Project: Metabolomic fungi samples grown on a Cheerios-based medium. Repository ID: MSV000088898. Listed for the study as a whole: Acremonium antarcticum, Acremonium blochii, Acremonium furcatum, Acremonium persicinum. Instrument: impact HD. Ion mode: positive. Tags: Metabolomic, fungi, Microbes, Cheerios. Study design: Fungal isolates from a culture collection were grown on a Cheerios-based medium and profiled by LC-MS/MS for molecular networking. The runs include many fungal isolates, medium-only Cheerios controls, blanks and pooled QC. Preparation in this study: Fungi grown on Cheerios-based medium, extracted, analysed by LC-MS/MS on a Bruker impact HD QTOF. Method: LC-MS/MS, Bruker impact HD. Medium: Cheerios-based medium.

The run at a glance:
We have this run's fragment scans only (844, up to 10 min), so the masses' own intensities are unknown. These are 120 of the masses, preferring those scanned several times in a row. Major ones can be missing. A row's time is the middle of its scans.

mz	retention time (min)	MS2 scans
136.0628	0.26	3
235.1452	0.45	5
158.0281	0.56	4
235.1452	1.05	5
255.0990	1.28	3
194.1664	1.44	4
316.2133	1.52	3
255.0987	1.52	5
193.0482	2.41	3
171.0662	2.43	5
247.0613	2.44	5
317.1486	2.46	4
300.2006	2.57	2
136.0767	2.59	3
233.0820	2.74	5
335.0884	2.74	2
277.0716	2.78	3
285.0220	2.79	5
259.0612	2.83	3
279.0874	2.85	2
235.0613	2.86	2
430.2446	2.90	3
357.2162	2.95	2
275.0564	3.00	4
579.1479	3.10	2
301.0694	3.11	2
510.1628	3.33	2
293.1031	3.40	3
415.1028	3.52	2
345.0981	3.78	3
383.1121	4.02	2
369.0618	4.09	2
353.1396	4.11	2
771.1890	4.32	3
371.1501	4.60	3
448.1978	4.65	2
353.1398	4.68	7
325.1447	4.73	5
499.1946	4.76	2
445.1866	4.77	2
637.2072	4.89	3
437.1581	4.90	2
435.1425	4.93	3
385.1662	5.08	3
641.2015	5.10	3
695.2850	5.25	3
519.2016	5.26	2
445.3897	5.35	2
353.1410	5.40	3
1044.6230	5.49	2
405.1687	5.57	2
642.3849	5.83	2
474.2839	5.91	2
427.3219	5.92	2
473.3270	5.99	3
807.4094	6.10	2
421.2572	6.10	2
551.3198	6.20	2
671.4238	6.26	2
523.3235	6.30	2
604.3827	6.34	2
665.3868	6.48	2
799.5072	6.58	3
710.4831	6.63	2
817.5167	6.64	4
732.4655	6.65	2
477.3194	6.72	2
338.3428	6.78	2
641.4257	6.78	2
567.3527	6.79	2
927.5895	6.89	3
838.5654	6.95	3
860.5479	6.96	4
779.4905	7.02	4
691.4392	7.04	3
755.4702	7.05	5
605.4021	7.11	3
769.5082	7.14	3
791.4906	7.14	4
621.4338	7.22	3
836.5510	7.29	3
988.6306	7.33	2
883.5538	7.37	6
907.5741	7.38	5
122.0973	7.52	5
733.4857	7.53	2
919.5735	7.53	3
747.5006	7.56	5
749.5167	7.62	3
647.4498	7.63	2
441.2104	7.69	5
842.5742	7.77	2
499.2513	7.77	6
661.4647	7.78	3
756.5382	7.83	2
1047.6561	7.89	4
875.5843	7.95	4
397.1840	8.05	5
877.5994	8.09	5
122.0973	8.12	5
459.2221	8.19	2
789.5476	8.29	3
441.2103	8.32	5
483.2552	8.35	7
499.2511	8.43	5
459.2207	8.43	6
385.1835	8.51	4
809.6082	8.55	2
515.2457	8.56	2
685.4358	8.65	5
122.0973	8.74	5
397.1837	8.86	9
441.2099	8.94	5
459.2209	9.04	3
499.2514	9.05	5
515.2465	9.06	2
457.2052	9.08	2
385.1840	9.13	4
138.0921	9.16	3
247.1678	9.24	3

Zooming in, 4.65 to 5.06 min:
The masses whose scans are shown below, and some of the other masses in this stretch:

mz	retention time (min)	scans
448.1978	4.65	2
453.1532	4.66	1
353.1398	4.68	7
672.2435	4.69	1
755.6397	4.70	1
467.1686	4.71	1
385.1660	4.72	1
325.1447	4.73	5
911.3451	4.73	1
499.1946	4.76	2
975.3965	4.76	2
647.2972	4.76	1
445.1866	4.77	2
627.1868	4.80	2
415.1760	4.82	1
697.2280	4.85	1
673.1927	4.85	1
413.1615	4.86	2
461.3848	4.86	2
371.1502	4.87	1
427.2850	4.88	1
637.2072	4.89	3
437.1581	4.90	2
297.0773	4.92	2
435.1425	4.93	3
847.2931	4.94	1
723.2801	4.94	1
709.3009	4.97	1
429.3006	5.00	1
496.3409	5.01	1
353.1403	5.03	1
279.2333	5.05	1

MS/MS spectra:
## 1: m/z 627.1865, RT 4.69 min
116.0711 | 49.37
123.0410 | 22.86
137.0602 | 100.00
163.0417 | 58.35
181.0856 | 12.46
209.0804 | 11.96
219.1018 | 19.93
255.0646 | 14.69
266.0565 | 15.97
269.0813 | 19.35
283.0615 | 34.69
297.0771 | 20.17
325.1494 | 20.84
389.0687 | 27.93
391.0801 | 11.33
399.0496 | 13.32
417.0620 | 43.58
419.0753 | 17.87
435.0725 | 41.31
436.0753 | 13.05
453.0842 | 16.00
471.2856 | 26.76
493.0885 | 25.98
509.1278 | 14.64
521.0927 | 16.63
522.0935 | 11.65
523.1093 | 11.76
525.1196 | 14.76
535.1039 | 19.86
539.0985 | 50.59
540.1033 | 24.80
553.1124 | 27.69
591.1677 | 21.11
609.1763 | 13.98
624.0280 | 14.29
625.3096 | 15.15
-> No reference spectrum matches. Ranked ion formulas (unconfirmed): C30H31N2O13+, score 0.44. Neutral losses: H2O to 609.1763, 2 H2O to 591.1677. By mass alone: 116.0711 C5H10NO2+.

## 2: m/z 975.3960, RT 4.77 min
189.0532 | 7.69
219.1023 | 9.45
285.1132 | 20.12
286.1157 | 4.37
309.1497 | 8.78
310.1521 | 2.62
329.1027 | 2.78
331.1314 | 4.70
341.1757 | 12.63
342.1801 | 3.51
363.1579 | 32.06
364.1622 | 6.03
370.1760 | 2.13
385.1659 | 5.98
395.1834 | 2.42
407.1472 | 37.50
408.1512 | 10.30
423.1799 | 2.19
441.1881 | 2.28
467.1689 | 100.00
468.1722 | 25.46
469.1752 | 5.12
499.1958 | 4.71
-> Likely formula C25H32O9 ([2M+Na]+, ion C50H64NaO18+). This ion alone may not settle the call.
Annotated peaks: 189.0532 C9H10NaO3+

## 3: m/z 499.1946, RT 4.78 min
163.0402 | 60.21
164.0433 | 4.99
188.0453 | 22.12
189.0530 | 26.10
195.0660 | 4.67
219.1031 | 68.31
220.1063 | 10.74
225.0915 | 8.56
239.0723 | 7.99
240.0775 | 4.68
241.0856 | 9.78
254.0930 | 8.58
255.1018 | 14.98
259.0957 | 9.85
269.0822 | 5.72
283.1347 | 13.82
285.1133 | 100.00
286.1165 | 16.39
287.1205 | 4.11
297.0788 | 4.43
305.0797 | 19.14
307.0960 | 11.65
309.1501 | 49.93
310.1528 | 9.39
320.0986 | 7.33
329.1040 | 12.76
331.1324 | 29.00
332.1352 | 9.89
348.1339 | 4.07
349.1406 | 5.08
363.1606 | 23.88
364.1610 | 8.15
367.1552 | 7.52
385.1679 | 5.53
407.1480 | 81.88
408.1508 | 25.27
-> Elutes with scan 2, and the two masses fit one molecule, C25H32O9, as [2M+Na]+ there and [M+Na]+ here. So this ion is probably C25H32NaO9+.
Annotated peaks: 163.0402 C9H7O3+ | 189.0530 C9H10NaO3+ | 305.0797 C17H14NaO4+ | 307.0960 C17H16NaO4+ | 349.1406 C20H22NaO4+ | 367.1552 C20H24NaO5+

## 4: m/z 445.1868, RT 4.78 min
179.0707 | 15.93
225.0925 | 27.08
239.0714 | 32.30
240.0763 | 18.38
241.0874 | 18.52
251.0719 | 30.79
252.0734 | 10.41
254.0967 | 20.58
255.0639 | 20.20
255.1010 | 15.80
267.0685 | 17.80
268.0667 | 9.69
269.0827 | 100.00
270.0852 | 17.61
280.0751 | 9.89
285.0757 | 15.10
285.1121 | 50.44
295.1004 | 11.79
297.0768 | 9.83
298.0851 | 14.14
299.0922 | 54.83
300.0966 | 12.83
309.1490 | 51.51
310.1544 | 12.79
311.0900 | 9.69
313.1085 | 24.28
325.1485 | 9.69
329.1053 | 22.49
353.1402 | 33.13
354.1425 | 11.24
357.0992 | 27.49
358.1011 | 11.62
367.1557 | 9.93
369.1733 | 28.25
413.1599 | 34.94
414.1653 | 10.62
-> Likely formula C24H28O8 ([M+H]+, ion C24H29O8+).
Annotated peaks: 179.0707 C10H11O3+ | 225.0925 C15H13O2+ | 239.0714 C15H11O3+ | 241.0874 C15H13O3+ | 251.0719 C16H11O3+ | 255.1010 C16H15O3+ | 267.0685 C16H11O4+ | 269.0827 C16H13O4+ | 285.0757 C16H13O5+ | 285.1121 C17H17O4+ | 295.1004 C18H15O4+ | 297.0768 C17H13O5+ | 299.0922 C17H15O5+ | 309.1490 C20H21O3+ | 313.1085 C18H17O5+ | 325.1485 C20H21O4+ | 329.1053 C18H17O6+ | 353.1402 C21H21O5+ | 357.0992 C19H17O7+ | 367.1557 C22H23O5+ | 369.1733 C22H25O5+ | 413.1599 C23H25O7+

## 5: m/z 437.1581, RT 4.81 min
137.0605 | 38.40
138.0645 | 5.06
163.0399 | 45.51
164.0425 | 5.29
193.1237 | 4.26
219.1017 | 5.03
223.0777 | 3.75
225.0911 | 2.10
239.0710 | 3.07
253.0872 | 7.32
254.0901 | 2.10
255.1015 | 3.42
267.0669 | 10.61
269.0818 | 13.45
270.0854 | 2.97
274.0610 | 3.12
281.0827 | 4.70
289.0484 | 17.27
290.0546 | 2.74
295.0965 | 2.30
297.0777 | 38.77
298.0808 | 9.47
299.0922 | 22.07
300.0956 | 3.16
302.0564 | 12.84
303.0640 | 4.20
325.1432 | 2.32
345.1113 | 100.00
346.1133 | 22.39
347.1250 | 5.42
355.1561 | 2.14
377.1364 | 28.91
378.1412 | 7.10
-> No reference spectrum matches. Ranked ion formulas (unconfirmed): C20H25N2O9+, score 0.12. Neutral losses: C2H4O2 to 377.1364.

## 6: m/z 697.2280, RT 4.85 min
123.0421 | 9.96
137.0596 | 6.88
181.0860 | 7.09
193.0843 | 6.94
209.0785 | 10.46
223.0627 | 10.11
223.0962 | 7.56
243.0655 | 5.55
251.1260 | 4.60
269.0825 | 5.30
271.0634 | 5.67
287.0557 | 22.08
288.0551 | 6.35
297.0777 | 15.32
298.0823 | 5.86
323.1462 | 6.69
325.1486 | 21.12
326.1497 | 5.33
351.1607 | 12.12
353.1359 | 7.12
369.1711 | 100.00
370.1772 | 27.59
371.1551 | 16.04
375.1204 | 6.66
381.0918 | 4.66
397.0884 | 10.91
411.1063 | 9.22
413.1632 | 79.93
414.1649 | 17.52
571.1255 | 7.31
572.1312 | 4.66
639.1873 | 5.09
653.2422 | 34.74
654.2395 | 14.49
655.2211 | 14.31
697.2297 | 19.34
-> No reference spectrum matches. Formula: undetermined. Neutral losses: C2H2O to 655.2211, CO2 to 653.2422.

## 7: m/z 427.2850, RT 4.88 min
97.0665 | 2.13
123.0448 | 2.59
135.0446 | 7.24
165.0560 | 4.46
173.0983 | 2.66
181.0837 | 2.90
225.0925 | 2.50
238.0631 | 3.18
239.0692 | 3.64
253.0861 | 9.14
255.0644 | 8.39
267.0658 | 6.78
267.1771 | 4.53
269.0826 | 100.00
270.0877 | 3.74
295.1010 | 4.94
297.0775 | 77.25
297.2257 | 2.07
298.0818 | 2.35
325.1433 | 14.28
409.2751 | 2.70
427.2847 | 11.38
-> Tentative composition C27H39O4+. This scan alone may not settle the call. Much of the strong signal is not assigned to this ion.

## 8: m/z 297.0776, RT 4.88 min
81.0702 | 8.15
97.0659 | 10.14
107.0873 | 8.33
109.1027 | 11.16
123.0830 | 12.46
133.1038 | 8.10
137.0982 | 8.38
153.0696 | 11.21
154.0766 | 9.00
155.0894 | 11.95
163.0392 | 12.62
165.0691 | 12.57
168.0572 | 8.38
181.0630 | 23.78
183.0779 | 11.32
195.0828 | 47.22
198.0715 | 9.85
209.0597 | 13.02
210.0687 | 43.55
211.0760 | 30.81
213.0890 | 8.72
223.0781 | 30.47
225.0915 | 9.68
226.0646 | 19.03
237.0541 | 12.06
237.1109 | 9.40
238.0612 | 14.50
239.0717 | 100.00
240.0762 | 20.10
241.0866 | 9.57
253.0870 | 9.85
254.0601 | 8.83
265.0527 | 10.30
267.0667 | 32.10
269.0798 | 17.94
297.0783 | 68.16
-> Composition C17H13O5+; not identified further.
Annotated peaks: 153.0696 C12H9+ | 163.0392 C9H7O3+ | 195.0828 C14H11O+ | 209.0597 C14H9O2+ | 211.0760 C14H11O2+ | 223.0781 C15H11O2+ | 225.0915 C15H13O2+ | 237.0541 C15H9O3+ | 239.0717 C15H11O3+ | 241.0866 C15H13O3+ | 253.0870 C16H13O3+ | 265.0527 C16H9O4+ | 267.0667 C16H11O4+ | 269.0798 C16H13O4+ | 297.0783 C17H13O5+ (precursor)

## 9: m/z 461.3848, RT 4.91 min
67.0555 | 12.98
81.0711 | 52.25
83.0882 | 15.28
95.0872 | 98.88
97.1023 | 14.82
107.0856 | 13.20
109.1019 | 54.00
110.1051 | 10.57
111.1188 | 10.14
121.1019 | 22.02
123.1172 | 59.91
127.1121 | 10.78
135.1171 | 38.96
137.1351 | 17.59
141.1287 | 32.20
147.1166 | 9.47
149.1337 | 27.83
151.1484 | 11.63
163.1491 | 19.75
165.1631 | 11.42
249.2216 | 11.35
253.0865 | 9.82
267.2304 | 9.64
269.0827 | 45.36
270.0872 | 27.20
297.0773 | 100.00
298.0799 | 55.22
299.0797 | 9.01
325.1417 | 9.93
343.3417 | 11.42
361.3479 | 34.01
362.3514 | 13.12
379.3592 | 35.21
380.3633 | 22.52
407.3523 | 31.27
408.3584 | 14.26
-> Likely formula C26H52O6 ([M+H]+, ion C26H53O6+). This scan alone may not settle the call.
Possible structures for C26H52O6 [M+H]+ (probability): 2,16,17,21-tetrahydroxyhexacosanoic acid, CCCCCC(O)CCCC(O)C(O)CCCCCCCCCCCCCC(O)C(=O)O, p=9% | [1,2,2,3,3-pentakis(hydroxymethyl)cycloicosyl]methanol, OCC1(CO)CCCCCCCCCCCCCCCCCC(CO)(CO)C1(CO)CO, p=3% | something else, p=88%
Annotated peaks: 67.0555 C5H7+ | 81.0711 C6H9+ | 95.0872 C7H11+ | 97.1023 C7H13+ | 107.0856 C8H11+ | 109.1019 C8H13+ | 111.1188 C8H15+ | 121.1019 C9H13+ | 123.1172 C9H15+ | 127.1121 C8H15O+ | 135.1171 C10H15+ | 137.1351 C10H17+ | 141.1287 C9H17O+ | 147.1166 C11H15+ | 149.1337 C11H17+ | 151.1484 C11H19+ | 163.1491 C12H19+ | 165.1631 C12H21+ | 249.2216 C17H29O+ | 343.3417 C25H43+ | 361.3479 C25H45O+ | 379.3592 C25H47O2+ | 407.3523 C26H47O3+

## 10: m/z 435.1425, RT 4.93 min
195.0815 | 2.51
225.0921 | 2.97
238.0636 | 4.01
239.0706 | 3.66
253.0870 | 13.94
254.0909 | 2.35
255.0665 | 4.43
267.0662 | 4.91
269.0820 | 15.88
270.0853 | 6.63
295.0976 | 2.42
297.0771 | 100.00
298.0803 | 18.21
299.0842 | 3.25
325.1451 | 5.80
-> Reads as metal adduct ion.

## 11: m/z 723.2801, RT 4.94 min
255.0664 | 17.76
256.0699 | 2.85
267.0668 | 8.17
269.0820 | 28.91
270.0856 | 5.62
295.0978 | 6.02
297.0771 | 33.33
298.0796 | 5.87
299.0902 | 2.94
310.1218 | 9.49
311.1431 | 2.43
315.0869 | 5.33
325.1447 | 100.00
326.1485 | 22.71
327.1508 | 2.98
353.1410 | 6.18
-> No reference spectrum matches. Ranked ion formulas (unconfirmed): C30H47N2O18+, score 0.20; C37H43N2O13+, score 0.11.

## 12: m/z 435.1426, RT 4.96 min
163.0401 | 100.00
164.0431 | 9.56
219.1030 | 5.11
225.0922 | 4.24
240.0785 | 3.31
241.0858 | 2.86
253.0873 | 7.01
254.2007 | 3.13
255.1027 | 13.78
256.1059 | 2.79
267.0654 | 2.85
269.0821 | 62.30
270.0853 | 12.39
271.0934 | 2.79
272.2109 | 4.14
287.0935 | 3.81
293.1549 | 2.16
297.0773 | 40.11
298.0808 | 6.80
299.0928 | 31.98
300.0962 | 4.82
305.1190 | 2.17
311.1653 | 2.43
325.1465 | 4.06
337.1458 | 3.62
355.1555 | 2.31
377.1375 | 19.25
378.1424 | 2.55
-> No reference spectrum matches. Ranked ion formulas (unconfirmed): C20H23N2O9+, score 0.15.

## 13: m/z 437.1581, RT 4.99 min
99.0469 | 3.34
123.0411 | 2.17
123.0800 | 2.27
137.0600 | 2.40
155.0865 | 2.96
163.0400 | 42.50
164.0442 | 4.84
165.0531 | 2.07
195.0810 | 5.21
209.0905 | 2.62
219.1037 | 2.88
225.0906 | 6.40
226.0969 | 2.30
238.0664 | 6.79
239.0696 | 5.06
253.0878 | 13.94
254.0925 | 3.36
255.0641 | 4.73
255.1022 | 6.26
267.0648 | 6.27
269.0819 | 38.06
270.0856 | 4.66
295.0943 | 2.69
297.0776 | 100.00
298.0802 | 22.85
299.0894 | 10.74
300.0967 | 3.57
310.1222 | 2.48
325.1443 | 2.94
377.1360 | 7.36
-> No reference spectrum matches. Ranked ion formulas (unconfirmed): C23H26NaO7+, score 0.25; C20H25N2O9+, score 0.11.

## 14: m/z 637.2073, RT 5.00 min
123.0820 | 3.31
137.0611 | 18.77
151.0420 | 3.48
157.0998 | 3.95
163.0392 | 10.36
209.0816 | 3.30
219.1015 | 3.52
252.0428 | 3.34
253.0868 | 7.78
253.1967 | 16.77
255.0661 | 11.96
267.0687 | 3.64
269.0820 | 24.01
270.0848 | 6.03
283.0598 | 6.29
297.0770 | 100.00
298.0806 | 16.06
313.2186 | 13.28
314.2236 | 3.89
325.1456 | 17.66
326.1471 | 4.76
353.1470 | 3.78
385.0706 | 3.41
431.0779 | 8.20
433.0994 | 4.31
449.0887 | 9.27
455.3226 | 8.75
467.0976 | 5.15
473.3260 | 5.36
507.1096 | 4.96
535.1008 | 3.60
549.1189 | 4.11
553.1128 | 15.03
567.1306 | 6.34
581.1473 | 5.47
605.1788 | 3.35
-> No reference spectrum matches. Ranked ion formulas (unconfirmed): C37H33O10+, score 0.17.

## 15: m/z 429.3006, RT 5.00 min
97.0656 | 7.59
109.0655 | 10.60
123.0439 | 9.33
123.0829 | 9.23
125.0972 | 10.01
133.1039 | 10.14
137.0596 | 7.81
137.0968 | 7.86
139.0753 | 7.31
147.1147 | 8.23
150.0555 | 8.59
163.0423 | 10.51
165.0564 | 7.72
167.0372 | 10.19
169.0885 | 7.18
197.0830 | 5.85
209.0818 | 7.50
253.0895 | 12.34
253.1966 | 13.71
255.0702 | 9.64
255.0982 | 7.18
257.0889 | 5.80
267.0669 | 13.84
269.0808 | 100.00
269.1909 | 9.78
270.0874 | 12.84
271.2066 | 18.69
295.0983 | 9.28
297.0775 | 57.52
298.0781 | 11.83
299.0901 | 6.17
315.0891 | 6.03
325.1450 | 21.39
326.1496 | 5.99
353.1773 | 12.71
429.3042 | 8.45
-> Composition C27H41O4+; not identified further. This scan alone may not settle the call. Much of the strong signal is not assigned to this ion.

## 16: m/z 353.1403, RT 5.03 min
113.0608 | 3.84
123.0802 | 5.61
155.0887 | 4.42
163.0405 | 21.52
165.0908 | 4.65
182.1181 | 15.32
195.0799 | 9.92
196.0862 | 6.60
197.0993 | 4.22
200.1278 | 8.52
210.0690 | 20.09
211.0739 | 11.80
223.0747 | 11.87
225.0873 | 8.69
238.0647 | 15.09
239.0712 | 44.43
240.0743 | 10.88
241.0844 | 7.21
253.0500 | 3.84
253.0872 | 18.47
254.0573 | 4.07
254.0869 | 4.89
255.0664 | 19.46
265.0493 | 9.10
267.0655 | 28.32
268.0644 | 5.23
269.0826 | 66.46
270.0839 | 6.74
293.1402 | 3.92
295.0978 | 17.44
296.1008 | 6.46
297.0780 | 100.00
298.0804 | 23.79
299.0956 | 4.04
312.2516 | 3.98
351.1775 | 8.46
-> Composition C21H21O5+; not identified further.
Annotated peaks: 123.0802 C8H11O+ | 163.0405 C9H7O3+ | 165.0908 C10H13O2+ | 195.0799 C14H11O+ | 197.0993 C14H13O+ | 223.0747 C15H11O2+ | 239.0712 C15H11O3+ | 253.0872 C16H13O3+ | 255.0664 C15H11O4+ | 265.0493 C16H9O4+ | 267.0655 C16H11O4+ | 269.0826 C16H13O4+ | 295.0978 C18H15O4+ | 297.0780 C17H13O5+ | 299.0956 C17H15O5+

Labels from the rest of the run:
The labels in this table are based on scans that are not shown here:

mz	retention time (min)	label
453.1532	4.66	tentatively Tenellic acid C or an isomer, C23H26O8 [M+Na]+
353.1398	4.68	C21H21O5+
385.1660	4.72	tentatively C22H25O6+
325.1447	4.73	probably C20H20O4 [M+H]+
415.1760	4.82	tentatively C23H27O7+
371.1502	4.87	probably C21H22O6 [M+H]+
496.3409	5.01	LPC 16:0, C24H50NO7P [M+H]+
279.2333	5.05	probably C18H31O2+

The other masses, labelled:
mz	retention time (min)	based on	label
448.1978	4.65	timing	probably [M+NH4]+ of the molecule that gives 453.1532 (tentatively Tenellic acid C or an isomer)
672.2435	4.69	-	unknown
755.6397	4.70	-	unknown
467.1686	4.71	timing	probably [M+Na]+ of the molecule that gives 445.1866 (C24H28O8)
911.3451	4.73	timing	probably [2M+Na]+ of the molecule that gives 445.1866 (C24H28O8)
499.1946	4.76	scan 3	probably C25H32O9 [M+Na]+
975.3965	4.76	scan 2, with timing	probably [2M+Na]+ of the molecule that gives 499.1946 (C25H32O9)
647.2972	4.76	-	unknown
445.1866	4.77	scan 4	probably C24H28O8 [M+H]+
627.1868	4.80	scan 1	unknown
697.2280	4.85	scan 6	unknown
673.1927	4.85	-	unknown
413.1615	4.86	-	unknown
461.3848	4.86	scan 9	probably C26H52O6 [M+H]+
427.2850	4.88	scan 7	tentatively C27H39O4+ (the spectrum may be mixed)
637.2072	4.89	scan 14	unknown
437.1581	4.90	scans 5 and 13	unknown
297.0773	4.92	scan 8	C17H13O5+
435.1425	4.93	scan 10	probably a metal adduct ion
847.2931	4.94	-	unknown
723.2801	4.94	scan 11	unknown
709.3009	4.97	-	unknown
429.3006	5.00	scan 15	probably C27H41O4+ (the spectrum may be mixed)
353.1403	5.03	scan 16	C21H21O5+

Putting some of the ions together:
- At 4.66 min, 2 masses probably come from one molecule, tentatively Tenellic acid C or an isomer (C23H26O8): 453.1532 [M+Na]+ and 448.1978 [M+NH4]+.
- At 4.76 min, 2 masses probably come from one molecule, C25H32O9: 499.1946 [M+Na]+ and 975.3965 [2M+Na]+.
- At 4.77 min, 3 masses probably come from one molecule, C24H28O8: 445.1866 [M+H]+, 467.1686 [M+Na]+ and 911.3451 [2M+Na]+.